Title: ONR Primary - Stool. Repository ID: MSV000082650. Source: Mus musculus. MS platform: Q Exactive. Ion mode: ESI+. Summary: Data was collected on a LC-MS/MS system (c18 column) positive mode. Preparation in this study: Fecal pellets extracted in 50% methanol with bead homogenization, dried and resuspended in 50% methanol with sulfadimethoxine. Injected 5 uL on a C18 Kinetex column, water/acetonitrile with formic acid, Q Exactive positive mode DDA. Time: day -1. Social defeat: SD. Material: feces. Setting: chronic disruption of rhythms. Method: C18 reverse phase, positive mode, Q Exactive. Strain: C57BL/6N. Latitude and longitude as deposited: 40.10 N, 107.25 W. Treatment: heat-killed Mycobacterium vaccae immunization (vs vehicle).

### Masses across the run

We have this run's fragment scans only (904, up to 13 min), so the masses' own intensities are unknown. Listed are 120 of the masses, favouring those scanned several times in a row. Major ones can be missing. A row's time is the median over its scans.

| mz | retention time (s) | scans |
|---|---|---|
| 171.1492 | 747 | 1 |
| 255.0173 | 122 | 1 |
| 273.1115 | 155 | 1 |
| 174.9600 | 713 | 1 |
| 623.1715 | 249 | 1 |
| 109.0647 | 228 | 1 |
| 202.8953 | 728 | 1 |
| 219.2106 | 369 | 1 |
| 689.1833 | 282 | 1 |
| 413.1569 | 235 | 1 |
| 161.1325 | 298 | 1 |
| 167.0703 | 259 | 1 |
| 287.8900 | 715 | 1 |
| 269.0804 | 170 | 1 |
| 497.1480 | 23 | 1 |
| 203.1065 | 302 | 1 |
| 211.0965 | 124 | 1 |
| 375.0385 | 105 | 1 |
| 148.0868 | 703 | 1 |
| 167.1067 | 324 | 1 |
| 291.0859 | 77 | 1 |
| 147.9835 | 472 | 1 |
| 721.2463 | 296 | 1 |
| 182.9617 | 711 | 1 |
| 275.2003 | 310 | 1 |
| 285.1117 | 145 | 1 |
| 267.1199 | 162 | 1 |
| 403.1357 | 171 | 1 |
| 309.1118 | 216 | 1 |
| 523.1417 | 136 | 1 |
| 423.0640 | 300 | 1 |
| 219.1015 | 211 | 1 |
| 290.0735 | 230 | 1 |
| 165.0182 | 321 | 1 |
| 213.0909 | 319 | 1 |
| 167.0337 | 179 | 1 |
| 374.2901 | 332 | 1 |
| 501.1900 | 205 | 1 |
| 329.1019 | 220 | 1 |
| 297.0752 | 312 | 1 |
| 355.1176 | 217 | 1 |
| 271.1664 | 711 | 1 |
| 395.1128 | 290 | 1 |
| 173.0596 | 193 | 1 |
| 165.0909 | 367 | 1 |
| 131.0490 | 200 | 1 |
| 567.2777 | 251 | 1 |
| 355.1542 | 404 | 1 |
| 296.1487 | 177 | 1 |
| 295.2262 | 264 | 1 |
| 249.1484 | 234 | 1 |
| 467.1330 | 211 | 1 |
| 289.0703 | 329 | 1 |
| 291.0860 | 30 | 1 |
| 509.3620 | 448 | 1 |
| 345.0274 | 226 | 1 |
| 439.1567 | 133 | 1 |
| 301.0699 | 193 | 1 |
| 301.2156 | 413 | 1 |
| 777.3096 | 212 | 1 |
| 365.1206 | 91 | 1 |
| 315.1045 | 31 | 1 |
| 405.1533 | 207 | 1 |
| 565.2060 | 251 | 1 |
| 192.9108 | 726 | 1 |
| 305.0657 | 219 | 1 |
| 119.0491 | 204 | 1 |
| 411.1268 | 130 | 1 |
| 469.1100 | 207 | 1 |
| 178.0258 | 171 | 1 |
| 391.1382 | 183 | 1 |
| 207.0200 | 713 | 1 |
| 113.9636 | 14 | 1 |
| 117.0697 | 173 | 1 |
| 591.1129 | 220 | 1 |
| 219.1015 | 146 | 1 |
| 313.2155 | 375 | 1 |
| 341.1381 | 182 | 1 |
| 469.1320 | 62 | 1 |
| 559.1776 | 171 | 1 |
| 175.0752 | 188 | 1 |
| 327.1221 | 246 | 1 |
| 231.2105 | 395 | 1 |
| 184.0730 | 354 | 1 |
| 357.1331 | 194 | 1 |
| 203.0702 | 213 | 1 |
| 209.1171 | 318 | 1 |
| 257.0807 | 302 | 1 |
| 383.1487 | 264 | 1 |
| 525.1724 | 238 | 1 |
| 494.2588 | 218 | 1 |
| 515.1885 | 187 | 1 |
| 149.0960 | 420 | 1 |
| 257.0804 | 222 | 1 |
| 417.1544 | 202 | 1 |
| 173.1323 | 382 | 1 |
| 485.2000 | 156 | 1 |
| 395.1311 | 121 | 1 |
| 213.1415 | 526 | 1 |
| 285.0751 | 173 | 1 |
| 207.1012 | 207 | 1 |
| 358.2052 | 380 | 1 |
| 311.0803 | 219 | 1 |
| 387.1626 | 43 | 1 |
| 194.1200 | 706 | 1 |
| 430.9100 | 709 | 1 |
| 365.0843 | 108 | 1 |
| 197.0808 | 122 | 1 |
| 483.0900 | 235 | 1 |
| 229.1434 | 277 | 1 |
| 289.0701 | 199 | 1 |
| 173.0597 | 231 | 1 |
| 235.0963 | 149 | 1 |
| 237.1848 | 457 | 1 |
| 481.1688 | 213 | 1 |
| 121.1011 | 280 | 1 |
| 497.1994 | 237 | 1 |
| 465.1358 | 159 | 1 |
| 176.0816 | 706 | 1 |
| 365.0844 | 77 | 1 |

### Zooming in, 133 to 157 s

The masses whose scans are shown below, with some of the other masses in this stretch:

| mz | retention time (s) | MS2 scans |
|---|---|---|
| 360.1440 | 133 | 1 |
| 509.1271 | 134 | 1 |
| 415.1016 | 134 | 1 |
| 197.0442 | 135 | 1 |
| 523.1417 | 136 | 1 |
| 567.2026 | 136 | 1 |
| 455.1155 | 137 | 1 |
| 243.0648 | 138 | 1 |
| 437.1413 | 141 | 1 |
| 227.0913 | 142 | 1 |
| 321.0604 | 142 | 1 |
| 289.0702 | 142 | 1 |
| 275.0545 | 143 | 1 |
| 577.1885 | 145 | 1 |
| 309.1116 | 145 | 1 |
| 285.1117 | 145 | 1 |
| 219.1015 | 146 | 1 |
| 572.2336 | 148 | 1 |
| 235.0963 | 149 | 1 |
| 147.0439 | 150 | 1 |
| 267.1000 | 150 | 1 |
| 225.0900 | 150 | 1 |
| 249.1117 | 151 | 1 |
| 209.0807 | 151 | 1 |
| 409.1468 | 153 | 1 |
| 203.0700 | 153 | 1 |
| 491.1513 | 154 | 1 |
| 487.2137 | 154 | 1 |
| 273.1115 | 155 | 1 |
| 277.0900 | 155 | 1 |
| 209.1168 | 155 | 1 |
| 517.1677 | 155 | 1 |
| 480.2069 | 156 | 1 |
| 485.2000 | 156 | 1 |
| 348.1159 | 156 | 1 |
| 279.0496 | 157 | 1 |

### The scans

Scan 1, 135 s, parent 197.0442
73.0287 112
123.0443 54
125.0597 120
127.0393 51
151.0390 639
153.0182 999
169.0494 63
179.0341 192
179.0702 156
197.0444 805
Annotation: Likely formula C9H8O5 ([M+H]+, ion C9H9O5+).
Candidates for C9H8O5 [M+H]+, with the chance of each: O=C1CC(O)Oc2cc(O)cc(O)c21 (in silico) 0.14; 3,5,7-trihydroxy-2,3-dihydrochromen-4-one, O=C1c2c(O)cc(O)cc2OCC1O 0.07; other 0.79

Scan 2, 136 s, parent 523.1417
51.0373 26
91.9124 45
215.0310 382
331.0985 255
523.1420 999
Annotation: [M+Na]+ of C22H28O13; probably COc1cc2ccc(=O)oc2cc1OC1OC(COC2OC(C)C(O)C(O)C2O)C(O)C(O)C1O or a near isomer. Class: Coumarins and derivatives.
Candidates for C22H28O13 [M+Na]+, with the chance of each: COc1cc2ccc(=O)oc2cc1OC1OC(COC2OC(C)C(O)C(O)C2O)C(O)C(O)C1O 0.49; COc1cc(OC2OC(COC3OC(C)C(O)C(O)C3O)C(O)C(O)C2O)c2oc(=O)ccc2c1 0.15; COc1cc2ccc(=O)oc2cc1OC1OC(CO)C(O)C(O)C1OC1OC(C)C(O)C(O)C1O 0.07; other 0.29

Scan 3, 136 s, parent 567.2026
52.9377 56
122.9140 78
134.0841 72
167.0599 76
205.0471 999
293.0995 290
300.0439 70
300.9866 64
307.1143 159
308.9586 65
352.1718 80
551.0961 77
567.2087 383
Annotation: Likely formula C25H36O13 ([M+Na]+, ion C25H36NaO13+).

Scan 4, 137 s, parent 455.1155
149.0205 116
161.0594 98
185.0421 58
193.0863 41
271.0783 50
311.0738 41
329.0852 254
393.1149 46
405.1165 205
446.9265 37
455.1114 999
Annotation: Formula candidates: C18H24NaO12+, score 0.82. If right, neutral C18H24O12, [M+Na]+. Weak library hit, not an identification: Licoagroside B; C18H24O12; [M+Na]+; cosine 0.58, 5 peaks.

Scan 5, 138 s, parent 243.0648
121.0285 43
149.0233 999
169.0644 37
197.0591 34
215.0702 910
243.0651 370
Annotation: Composition C14H11O4+; not identified further.

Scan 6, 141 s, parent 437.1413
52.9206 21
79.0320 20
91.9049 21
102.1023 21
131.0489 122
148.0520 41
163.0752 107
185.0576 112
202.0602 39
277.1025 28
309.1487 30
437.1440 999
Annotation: Ion formula probably C19H26NaO10+.

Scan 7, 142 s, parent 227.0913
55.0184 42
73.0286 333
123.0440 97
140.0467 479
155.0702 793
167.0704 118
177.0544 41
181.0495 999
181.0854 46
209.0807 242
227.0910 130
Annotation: Neutral losses: H2O to 209.0807, C2H6O to 181.0495, C2H4O2 to 167.0704. [M+H]+ of C11H14O5, probably COc1cc(C(=O)CCO)cc(OC)c1O. Class: Organooxygen compounds.
Candidates for C11H14O5 [M+H]+, with the chance of each: COc1cc(C(=O)CCO)cc(OC)c1O 0.73; other 0.27

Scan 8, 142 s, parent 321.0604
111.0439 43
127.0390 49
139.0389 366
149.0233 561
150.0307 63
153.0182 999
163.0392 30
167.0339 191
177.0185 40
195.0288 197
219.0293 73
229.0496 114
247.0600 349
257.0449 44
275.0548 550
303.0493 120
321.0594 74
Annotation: Neutral losses: H2O to 303.0493, CH2O2 to 275.0548, C2H2O3 to 247.0600. [M+H]+ of C15H12O8; best candidate, uncertain: Dihydromyricetin, O=C1c2c(O)cc(O)cc2OC(c2cc(O)c(O)c(O)c2)C1O. Class: Flavonoids.
Candidates for C15H12O8 [M+H]+, with the chance of each: Dihydromyricetin, O=C1c2c(O)cc(O)cc2OC(c2cc(O)c(O)c(O)c2)C1O 0.65; O=C1C(O)c2c(O)cc(O)cc2OC1c1ccc(O)c(O)c1O 0.15; O=C1c2c(O)cc(O)cc2OC(c2cc(O)c(O)cc2O)C1O 0.05; O=C1c2c(O)cc(O)cc2OC(c2c(O)cc(O)cc2O)C1O 0.05; other 0.10

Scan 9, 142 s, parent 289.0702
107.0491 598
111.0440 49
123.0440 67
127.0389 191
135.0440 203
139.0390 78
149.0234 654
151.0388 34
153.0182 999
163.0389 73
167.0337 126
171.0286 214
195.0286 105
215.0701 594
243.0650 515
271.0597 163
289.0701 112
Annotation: [M+H]+ of Dihydrokaempferol (C15H12O6); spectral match. O=C1c2c(O)cc(O)cc2OC(c2ccc(O)cc2)C1O. (Phenylpropanoids and polyketides / Flavonoids)

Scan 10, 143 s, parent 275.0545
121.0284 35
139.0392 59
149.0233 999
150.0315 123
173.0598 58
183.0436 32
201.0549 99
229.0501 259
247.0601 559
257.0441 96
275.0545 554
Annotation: Composition C14H11O6+; not identified further.

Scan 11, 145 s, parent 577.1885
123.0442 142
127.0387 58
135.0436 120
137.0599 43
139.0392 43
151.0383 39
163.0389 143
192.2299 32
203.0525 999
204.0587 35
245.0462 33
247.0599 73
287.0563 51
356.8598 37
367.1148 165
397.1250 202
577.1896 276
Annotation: Likely formula C26H34O13 ([M+Na]+, ion C26H34NaO13+).

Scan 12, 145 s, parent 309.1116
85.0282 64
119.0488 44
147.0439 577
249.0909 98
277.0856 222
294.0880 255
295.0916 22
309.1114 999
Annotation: Composition C19H17O4+; not identified further.

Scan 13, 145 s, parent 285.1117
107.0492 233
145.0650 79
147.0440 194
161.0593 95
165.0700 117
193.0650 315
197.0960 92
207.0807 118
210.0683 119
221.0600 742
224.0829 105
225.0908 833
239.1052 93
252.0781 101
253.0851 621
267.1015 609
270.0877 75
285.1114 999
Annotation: Neutral losses: H2O to 267.1015, CH4O to 253.0851, C2H4O2 to 225.0908. [M+H-H2O]+ of C17H18O5; best candidate, uncertain: guaiacyl chalcone, COc1cc(C=CC(O)c2ccc(O)c(OC)c2)ccc1O.
Candidates for C17H18O5 [M+H-H2O]+, with the chance of each: guaiacyl chalcone, COc1cc(C=CC(O)c2ccc(O)c(OC)c2)ccc1O 0.63; other 0.37

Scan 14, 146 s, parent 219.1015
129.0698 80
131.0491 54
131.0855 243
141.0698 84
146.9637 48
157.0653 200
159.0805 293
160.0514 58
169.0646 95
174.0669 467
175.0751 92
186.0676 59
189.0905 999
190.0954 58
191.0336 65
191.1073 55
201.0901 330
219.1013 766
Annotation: Composition C13H15O3+; not identified further.

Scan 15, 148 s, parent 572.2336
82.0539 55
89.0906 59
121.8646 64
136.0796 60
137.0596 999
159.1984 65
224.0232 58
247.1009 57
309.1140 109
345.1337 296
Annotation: Comes out with scan 11, and together they fit one molecule, C26H34O13, as [M+Na]+ there and [M+NH4]+ here. So this ion is probably C26H38NO13+.

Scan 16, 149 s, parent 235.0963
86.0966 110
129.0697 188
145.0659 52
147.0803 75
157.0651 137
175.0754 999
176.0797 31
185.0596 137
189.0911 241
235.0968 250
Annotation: C13H15O4+ fits the precursor's mass; [M+H]+ of C13H14O4. Structure not assigned.

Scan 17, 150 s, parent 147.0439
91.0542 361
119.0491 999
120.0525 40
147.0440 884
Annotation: Composition C9H7O2+; not identified further.

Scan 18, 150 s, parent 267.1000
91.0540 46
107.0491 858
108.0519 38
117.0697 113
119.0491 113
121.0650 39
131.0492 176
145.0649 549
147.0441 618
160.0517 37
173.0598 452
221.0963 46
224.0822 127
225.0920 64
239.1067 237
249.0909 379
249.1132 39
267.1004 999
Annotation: Composition C17H15O3+; not identified further.

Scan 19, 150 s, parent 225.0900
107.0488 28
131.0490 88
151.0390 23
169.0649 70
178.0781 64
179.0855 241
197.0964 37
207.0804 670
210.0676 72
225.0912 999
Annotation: Likely formula C15H12O2 ([M+H]+, ion C15H13O2+).

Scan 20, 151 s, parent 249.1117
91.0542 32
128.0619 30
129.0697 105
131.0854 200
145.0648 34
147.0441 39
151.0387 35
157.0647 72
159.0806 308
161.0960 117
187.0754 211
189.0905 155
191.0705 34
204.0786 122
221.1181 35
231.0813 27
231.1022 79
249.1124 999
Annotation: Composition C14H17O4+; not identified further.

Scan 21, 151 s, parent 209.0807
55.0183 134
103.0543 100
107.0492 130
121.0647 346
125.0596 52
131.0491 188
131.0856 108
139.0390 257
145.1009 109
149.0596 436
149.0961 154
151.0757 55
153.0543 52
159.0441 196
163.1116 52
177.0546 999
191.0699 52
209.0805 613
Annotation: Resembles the [M+H-H2O]+ spectrum of Sinapyl alcohol (COc1cc(C=CCO)cc(OC)c1O, m/z 193.0859); the precursor differs by +O. That gives C11H13O4+. The link is tentative.

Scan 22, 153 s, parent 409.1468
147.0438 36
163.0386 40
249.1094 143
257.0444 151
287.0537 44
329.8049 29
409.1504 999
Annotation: Not annotated.

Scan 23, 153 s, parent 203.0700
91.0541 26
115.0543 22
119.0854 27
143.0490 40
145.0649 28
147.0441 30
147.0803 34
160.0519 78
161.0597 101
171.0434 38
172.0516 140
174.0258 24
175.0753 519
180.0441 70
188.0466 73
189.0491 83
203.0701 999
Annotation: Composition C12H11O3+; not identified further.

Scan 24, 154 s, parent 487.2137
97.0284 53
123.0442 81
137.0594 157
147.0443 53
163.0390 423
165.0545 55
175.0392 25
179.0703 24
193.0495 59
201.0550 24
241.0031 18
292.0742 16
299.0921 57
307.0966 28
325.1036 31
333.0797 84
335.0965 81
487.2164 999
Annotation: Ion formula probably C21H36NaO11+. The call may need more than this one scan.

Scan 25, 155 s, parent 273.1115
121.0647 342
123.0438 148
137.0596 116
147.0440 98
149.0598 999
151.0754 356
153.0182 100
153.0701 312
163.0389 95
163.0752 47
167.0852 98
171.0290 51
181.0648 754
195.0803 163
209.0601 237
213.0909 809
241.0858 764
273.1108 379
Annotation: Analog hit: Rhapontigenin | COc1ccc(C=Cc2cc(O)cc(O)c2)cc1O | [M+H]+ | delta +14.0157 | +CH2. Formula C16H16O4, [M+H]+. Reads as one more CH2 (methylated form or homolog). The scaffold is a hypothesis.

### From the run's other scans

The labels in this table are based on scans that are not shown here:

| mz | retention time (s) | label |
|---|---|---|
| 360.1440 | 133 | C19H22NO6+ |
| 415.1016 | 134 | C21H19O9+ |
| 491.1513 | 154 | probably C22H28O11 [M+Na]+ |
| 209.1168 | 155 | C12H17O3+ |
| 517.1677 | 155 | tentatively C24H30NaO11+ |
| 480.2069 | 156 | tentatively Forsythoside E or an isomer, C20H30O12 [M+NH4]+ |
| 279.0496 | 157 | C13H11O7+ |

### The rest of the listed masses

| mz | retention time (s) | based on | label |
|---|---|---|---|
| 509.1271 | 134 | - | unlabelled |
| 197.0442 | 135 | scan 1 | probably C9H8O5 [M+H]+ |
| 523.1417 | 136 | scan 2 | likely COc1cc2ccc(=O)oc2cc1OC1OC(COC2OC(C)C(O)C(O)C2O)C(O)C(O)C1O or an isomer, C22H28O13 [M+Na]+ |
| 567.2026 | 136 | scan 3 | probably C25H36O13 [M+Na]+ |
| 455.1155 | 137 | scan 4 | unlabelled |
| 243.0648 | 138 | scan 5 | C14H11O4+ |
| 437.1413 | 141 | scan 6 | tentatively C19H26NaO10+ |
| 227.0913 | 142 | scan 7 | likely COc1cc(C(=O)CCO)cc(OC)c1O, C11H14O5 [M+H]+ |
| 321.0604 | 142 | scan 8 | tentatively Dihydromyricetin, C15H12O8 [M+H]+ |
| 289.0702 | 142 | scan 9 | putatively Dihydrokaempferol, C15H12O6 [M+H]+ |
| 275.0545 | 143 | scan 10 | C14H11O6+ |
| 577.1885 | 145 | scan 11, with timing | probably [M+Na]+ of the molecule that gives 572.2336 (C26H34O13) |
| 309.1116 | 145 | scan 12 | C19H17O4+ |
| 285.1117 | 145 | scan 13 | tentatively guaiacyl chalcone, C17H18O5 [M+H-H2O]+ |
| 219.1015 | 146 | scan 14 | C13H15O3+ |
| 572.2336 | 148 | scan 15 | probably C26H34O13 [M+NH4]+ |
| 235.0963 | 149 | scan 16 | probably C13H14O4 [M+H]+ |
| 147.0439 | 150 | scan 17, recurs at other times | C9H7O2+ (perhaps background, or a peak's tail) |
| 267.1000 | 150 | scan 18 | C17H15O3+ |
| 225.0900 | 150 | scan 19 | probably C15H12O2 [M+H]+ |
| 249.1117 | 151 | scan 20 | C14H17O4+ |
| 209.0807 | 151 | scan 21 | C11H13O4+ |
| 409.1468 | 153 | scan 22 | unlabelled |
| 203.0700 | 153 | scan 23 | C12H11O3+ |
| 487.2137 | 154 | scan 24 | tentatively C21H36NaO11+ |
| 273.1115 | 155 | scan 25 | probably C16H16O4 [M+H]+ |
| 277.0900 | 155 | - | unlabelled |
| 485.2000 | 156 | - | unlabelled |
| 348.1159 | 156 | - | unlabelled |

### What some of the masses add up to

- At 148 s, 2 masses probably come from one molecule, C26H34O13: 572.2336 [M+NH4]+ and 577.1885 [M+Na]+.